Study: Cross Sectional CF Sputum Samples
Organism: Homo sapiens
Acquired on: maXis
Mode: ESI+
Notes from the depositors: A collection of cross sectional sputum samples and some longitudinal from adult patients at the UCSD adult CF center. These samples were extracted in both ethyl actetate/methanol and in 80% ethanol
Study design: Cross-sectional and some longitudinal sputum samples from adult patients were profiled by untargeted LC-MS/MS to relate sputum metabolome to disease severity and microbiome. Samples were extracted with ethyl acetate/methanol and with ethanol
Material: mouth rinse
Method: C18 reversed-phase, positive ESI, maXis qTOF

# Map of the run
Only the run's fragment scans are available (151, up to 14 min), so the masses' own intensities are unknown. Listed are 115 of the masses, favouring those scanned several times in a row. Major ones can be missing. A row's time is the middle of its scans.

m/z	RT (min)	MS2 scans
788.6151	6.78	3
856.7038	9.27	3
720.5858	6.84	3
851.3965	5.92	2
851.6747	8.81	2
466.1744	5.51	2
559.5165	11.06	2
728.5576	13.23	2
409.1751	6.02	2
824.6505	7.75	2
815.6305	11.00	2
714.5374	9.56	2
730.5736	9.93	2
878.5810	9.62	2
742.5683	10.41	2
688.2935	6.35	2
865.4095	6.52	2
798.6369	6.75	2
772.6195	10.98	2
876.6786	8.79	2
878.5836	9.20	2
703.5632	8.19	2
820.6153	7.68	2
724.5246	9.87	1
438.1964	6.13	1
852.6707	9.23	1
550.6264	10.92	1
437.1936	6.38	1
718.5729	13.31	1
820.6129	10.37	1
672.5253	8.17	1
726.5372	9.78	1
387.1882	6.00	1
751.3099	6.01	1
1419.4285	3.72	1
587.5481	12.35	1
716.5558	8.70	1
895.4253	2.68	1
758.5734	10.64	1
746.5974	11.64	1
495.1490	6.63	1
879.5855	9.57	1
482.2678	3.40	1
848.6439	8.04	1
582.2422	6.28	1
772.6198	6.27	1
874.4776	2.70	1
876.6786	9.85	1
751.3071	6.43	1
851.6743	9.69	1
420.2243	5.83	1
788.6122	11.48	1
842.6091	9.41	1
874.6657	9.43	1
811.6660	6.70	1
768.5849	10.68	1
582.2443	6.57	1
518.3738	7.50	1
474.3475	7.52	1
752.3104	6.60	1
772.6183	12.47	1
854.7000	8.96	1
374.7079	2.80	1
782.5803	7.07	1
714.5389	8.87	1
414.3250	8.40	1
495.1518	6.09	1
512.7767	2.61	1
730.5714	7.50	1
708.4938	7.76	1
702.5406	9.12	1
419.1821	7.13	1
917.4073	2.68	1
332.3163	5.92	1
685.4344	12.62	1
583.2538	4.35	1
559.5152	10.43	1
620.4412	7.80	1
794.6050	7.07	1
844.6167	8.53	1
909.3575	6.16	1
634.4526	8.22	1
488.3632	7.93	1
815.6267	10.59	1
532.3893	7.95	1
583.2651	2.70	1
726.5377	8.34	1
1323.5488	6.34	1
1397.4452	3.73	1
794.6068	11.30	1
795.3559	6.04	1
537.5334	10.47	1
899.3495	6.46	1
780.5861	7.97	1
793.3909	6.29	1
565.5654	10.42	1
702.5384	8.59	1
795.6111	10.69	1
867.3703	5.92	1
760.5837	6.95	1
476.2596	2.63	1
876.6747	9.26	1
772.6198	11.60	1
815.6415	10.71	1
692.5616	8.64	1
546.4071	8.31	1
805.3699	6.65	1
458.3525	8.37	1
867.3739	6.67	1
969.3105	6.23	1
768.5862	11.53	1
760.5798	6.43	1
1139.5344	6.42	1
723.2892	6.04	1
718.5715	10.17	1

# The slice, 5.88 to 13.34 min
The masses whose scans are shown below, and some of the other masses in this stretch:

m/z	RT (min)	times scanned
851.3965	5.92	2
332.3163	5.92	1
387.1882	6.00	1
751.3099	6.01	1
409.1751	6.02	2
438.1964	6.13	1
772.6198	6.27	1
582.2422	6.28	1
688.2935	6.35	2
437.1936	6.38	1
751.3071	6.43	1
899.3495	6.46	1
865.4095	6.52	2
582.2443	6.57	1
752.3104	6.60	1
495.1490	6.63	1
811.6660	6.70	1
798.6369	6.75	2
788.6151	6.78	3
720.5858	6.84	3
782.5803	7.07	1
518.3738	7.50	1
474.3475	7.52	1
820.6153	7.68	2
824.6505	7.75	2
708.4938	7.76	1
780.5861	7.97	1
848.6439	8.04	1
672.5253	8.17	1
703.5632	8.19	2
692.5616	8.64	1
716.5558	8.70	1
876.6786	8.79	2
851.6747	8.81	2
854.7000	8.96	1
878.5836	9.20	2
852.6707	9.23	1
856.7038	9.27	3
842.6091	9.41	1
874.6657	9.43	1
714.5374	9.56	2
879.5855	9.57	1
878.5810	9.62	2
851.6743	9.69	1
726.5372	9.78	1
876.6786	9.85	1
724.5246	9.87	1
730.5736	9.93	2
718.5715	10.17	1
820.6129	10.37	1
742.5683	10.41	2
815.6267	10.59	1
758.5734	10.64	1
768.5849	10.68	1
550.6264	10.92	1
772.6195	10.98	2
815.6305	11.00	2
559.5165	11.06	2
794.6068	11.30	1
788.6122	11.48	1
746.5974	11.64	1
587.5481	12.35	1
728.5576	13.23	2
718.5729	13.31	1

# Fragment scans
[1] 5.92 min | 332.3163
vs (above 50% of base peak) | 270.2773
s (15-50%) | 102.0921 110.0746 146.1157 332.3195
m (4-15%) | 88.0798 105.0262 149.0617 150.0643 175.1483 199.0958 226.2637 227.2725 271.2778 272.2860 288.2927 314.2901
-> Ion formula probably C19H42NO3+. Confidence 0.70.
Assigned peaks: 102.0921: C5H12NO+; 175.1483: C13H19+; 227.2725: C16H35+; 270.2773: C17H36NO+ loss of C2H6O2; 332.3195: C19H42NO3+ (precursor)

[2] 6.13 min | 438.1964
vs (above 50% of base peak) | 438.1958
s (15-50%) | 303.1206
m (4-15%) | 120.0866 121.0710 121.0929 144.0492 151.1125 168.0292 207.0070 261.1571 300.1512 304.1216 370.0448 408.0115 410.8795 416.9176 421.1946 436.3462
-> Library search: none. Formula: undetermined. Fragments with one fitting formula: 151.1125 C10H15O+.

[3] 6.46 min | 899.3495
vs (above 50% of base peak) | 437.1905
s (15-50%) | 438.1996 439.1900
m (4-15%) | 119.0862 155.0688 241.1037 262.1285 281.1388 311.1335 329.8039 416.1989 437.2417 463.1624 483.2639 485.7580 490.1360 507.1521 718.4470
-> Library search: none. Formula: undetermined. Fragments with one fitting formula: 119.0862 C9H11+.

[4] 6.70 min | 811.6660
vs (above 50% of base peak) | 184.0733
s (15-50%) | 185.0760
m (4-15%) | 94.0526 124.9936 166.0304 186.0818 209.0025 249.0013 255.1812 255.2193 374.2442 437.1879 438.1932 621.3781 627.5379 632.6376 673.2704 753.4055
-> Lipid: SM 42:3;O2 (C47H91N2O6P, [M+H]+).
Assigned peaks: 374.2442: C19H37NO4P+

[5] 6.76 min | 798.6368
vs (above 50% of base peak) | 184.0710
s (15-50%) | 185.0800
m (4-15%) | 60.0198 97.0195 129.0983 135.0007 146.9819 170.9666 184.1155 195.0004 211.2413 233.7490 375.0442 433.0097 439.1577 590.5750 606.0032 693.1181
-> Ion formula probably C46H89NO7P+.

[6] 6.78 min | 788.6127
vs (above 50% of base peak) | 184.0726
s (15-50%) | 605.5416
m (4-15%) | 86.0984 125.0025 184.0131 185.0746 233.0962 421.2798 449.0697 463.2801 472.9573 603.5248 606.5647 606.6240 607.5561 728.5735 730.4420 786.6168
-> phosphatidylcholine; PC 36:1; C44H86NO8P; [M+H]+.
Assigned peaks: 233.0962: C17H13O+; 463.2801: C23H44O7P+; 606.5647: C42H72NO+

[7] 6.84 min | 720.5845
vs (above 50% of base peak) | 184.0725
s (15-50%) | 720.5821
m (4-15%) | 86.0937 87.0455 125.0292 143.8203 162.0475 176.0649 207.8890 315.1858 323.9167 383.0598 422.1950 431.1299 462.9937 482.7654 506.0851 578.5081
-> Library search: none. Formula: undetermined.

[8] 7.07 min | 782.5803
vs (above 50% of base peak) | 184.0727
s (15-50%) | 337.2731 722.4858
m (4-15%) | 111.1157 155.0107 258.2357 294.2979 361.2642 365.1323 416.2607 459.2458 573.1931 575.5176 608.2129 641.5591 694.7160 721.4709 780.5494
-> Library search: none. Formula: undetermined. Losses from the precursor: C2H8NO4P to 641.5591. Fragments with one fitting formula: 111.1157 C8H15+.

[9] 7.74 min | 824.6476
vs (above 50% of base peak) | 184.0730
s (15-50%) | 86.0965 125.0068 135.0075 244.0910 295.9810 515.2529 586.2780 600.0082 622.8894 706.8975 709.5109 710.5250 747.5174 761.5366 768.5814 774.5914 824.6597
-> Level 3: PC O-40:4 | C48H90NO7P | [M+H]+. Only the total of carbons and double bonds is known.
Assigned peaks: 86.0965: C5H12N+; 710.5250: C41H75O7P+•; 774.5914: C47H83O6P+•; 824.6597: C48H91NO7P+ (precursor)

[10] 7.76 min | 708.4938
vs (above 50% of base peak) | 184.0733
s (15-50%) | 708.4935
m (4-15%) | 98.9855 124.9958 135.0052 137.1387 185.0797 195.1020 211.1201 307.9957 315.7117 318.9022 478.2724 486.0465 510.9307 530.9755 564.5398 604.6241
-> ether phosphatidylcholine; PC O-32:6; C40H70NO7P; [M+H]+. Only the total of carbons and double bonds is known.
Assigned peaks: 185.0797: C9H13O4+; 195.1020: C11H15O3+; 211.1201: C11H17NO3+•; 478.2724: C26H41NO5P+; 708.4935: C40H71NO7P+ (precursor)

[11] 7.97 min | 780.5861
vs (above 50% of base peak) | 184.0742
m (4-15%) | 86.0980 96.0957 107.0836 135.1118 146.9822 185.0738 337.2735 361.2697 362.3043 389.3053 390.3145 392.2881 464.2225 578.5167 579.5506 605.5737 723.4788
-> Ion formula probably C45H83NO7P+.
Assigned peaks: 337.2735: C21H37O3+; 362.3043: C23H40NO2+; 389.3053: C25H41O3+; 578.5167: C36H68NO4+; 579.5506: C41H71O+

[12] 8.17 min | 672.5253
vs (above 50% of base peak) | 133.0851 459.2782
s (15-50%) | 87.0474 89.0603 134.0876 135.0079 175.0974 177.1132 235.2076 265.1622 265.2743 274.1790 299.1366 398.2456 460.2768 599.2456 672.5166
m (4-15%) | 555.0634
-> Ion formula probably C34H74NO11+. Confidence 0.57.
Assigned peaks: 89.0603: C4H9O2+; 133.0851: C6H13O3+; 175.0974: C8H15O4+; 177.1132: C8H17O4+; 274.1790: C17H24NO2+; 459.2782: C20H43O11+; 460.2768: C19H42NO11+

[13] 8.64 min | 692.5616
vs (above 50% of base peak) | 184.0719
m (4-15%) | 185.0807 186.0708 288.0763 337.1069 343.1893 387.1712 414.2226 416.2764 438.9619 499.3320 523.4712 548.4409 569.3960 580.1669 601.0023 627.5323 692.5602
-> Level 3: PC O-30:0 | C38H78NO7P | [M+H]+. Sum composition; the individual chains are not resolved.
Assigned peaks: 185.0807: C9H13O4+; 416.2764: C18H43NO7P+; 523.4712: C33H63O4+; 548.4409: C30H63NO5P+; 692.5602: C38H79NO7P+ (precursor)

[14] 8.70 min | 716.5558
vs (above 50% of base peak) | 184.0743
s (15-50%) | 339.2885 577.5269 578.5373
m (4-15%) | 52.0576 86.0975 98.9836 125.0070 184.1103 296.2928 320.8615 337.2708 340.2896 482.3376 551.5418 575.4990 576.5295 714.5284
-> Lipid: PC O-32:2 (C40H78NO7P, [M+H]+). Only the total of carbons and double bonds is known.
Assigned peaks: 86.0975: C5H12N+; 98.9836: H4O4P+; 184.1103: C6H19NO3P+; 296.2928: C19H38NO+; 339.2885: C21H39O3+; 551.5418: C36H71O3+

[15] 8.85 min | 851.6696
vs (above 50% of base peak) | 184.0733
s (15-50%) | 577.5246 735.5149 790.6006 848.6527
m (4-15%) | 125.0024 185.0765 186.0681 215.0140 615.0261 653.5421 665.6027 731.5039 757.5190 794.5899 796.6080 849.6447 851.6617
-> A weak lead: PC O-42:5, C50H92NO7P, [M+H]+. The selected precursor is its M+1 isotope peak. Confidence 0.54.

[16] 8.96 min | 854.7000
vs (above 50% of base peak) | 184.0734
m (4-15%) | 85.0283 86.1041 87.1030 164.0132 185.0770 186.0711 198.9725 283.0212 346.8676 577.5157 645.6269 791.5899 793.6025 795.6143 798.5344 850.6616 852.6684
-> Lipid: PC O-42:3 (C50H96NO7P, [M+H]+). Sum composition; the individual chains are not resolved.
Assigned peaks: 85.0283: C4H5O2+; 577.5157: C37H69O4+; 645.6269: C40H86O3P+

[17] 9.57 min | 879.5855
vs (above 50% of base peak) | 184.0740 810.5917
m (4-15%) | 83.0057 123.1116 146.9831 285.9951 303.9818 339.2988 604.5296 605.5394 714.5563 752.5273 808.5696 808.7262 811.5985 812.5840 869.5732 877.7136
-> Probably PC 40:8;O2, C48H80NO10P, as [M+NH4]+. Confidence 0.74.
Assigned peaks: 146.9831: C4H4O4P+; 285.9951: C6H9NO10P+; 339.2988: C20H39N2O2+; 604.5296: C38H70NO4+; 812.5840: C45H83NO9P+ loss of C3HNO

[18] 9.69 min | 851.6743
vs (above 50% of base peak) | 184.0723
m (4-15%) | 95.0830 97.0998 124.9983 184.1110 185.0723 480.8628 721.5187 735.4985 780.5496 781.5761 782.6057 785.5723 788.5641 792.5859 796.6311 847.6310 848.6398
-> A weak lead: PC O-42:5, C50H92NO7P, [M+H]+. The selected precursor is its M+1 isotope peak. Confidence 0.57.

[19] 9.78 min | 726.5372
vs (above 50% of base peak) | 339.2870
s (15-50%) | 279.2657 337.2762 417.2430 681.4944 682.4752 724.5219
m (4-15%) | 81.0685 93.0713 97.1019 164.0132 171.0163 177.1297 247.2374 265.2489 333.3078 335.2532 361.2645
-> Ion formula probably C41H77NO7P+. A better scan would help confirm this.

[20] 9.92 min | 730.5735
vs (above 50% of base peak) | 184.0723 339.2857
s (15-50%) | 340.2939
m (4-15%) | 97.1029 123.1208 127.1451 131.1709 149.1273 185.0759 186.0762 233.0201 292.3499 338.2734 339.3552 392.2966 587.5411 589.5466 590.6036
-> Ion formula C41H81NO7P+; adduct and structure open. Confidence 0.93.
Assigned peaks: 233.0201: C8H10O6P+; 392.2966: C27H38NO+; 587.5411: C39H71O3+

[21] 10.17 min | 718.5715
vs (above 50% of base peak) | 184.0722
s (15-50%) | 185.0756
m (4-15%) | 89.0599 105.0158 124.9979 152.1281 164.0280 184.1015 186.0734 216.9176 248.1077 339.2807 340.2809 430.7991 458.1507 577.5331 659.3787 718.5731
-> Level 3: PC O-32:1 | C40H80NO7P | [M+H]+. Only the total of carbons and double bonds is known.
Assigned peaks: 577.5331: C34H74O4P+; 718.5731: C40H81NO7P+ (precursor)

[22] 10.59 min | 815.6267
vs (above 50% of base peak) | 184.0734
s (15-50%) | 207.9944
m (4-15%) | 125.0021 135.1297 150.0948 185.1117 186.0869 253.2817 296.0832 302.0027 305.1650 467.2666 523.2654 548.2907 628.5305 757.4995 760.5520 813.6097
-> Likely formula C45H84NO8P ([M+NH4]+, ion C45H88N2O8P+). Confidence 0.74. Likely class: Glycerophospholipids.

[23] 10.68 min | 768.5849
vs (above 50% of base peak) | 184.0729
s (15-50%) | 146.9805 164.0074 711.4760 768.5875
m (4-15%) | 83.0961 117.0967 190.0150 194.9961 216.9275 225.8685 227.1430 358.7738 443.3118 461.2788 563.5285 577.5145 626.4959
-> Ion formula probably C44H83NO7P+. A better scan would help confirm this. Confidence 0.71.
Assigned peaks: 227.1430: C16H19O+; 443.3118: C21H48O7P+; 768.5875: C44H83NO7P+ (precursor)

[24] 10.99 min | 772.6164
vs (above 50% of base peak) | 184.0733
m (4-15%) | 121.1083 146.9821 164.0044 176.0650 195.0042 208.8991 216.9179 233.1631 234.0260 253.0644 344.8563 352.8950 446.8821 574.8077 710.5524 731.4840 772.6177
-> A weak lead: PC O-36:2, C44H86NO7P, [M+H]+. Confidence 0.57.
Assigned peaks: 195.0042: C5H8O6P+; 710.5524: C41H77NO6P+; 772.6177: C44H87NO7P+ (precursor)

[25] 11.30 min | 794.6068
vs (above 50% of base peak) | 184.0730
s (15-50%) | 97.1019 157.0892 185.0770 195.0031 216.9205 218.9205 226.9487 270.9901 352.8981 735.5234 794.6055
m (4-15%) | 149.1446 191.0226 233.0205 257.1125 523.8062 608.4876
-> A weak lead: PC O-38:5, C46H84NO7P, [M+H]+.

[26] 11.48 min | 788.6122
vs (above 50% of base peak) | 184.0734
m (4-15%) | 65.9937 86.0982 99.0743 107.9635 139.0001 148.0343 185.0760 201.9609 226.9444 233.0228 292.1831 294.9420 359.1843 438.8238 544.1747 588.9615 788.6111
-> PC 36:1, C44H86NO8P, [M+H]+; phosphatidylcholine by its class-specific fragments. Sum composition; the individual chains are not resolved.

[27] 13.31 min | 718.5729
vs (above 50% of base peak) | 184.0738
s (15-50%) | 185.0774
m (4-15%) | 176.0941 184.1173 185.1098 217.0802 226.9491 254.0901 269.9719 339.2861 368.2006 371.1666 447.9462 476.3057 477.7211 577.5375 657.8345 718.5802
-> Level 3: PC O-32:1 | C40H80NO7P | [M+H]+. Sum composition; the individual chains are not resolved.

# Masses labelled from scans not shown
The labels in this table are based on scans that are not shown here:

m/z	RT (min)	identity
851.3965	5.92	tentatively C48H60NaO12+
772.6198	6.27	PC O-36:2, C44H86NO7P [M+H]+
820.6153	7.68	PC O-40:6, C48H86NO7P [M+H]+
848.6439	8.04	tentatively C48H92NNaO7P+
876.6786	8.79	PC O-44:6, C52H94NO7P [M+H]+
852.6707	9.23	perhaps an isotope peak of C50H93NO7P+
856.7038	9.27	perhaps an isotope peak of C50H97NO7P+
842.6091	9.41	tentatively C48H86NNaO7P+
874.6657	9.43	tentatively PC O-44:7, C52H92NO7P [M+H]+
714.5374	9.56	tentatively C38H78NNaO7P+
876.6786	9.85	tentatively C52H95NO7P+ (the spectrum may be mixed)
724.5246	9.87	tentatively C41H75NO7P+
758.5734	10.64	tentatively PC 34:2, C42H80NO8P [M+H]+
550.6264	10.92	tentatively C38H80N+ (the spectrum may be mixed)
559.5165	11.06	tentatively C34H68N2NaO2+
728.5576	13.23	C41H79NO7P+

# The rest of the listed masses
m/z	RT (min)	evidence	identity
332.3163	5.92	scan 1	tentatively C19H42NO3+
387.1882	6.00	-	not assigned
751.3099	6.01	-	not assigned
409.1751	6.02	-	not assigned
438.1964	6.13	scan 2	not assigned
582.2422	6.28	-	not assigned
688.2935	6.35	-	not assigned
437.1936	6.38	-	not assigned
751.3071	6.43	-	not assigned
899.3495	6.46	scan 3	not assigned
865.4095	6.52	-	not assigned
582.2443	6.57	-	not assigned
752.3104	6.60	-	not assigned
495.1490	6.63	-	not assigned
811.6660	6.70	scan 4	SM 42:3;O2, C47H91N2O6P [M+H]+
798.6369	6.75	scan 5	tentatively C46H89NO7P+
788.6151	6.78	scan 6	PC 36:1, C44H86NO8P [M+H]+
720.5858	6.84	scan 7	not assigned
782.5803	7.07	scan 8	not assigned
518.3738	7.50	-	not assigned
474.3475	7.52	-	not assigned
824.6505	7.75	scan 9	PC O-40:4, C48H90NO7P [M+H]+
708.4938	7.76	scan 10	PC O-32:6, C40H70NO7P [M+H]+
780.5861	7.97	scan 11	tentatively C45H83NO7P+
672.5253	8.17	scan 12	tentatively C34H74NO11+
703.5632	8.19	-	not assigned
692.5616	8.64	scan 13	PC O-30:0, C38H78NO7P [M+H]+
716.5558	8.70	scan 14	PC O-32:2, C40H78NO7P [M+H]+
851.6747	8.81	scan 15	perhaps an isotope peak of C50H93NO7P+
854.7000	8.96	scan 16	PC O-42:3, C50H96NO7P [M+H]+
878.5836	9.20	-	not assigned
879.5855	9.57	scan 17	likely PC 40:8;O2, C48H80NO10P [M+NH4]+
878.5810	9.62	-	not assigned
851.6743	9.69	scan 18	perhaps an isotope peak of C50H93NO7P+
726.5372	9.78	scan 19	tentatively C41H77NO7P+
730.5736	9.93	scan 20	C41H81NO7P+
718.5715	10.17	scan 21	PC O-32:1, C40H80NO7P [M+H]+
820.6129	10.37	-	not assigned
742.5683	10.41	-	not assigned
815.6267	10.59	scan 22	probably C45H84NO8P [M+NH4]+
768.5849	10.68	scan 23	tentatively C44H83NO7P+
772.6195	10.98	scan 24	tentatively PC O-36:2, C44H86NO7P [M+H]+
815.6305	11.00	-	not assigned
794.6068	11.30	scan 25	tentatively PC O-38:5, C46H84NO7P [M+H]+
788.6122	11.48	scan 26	PC 36:1, C44H86NO8P [M+H]+
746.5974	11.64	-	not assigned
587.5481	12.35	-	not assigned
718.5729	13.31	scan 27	PC O-32:1, C40H80NO7P [M+H]+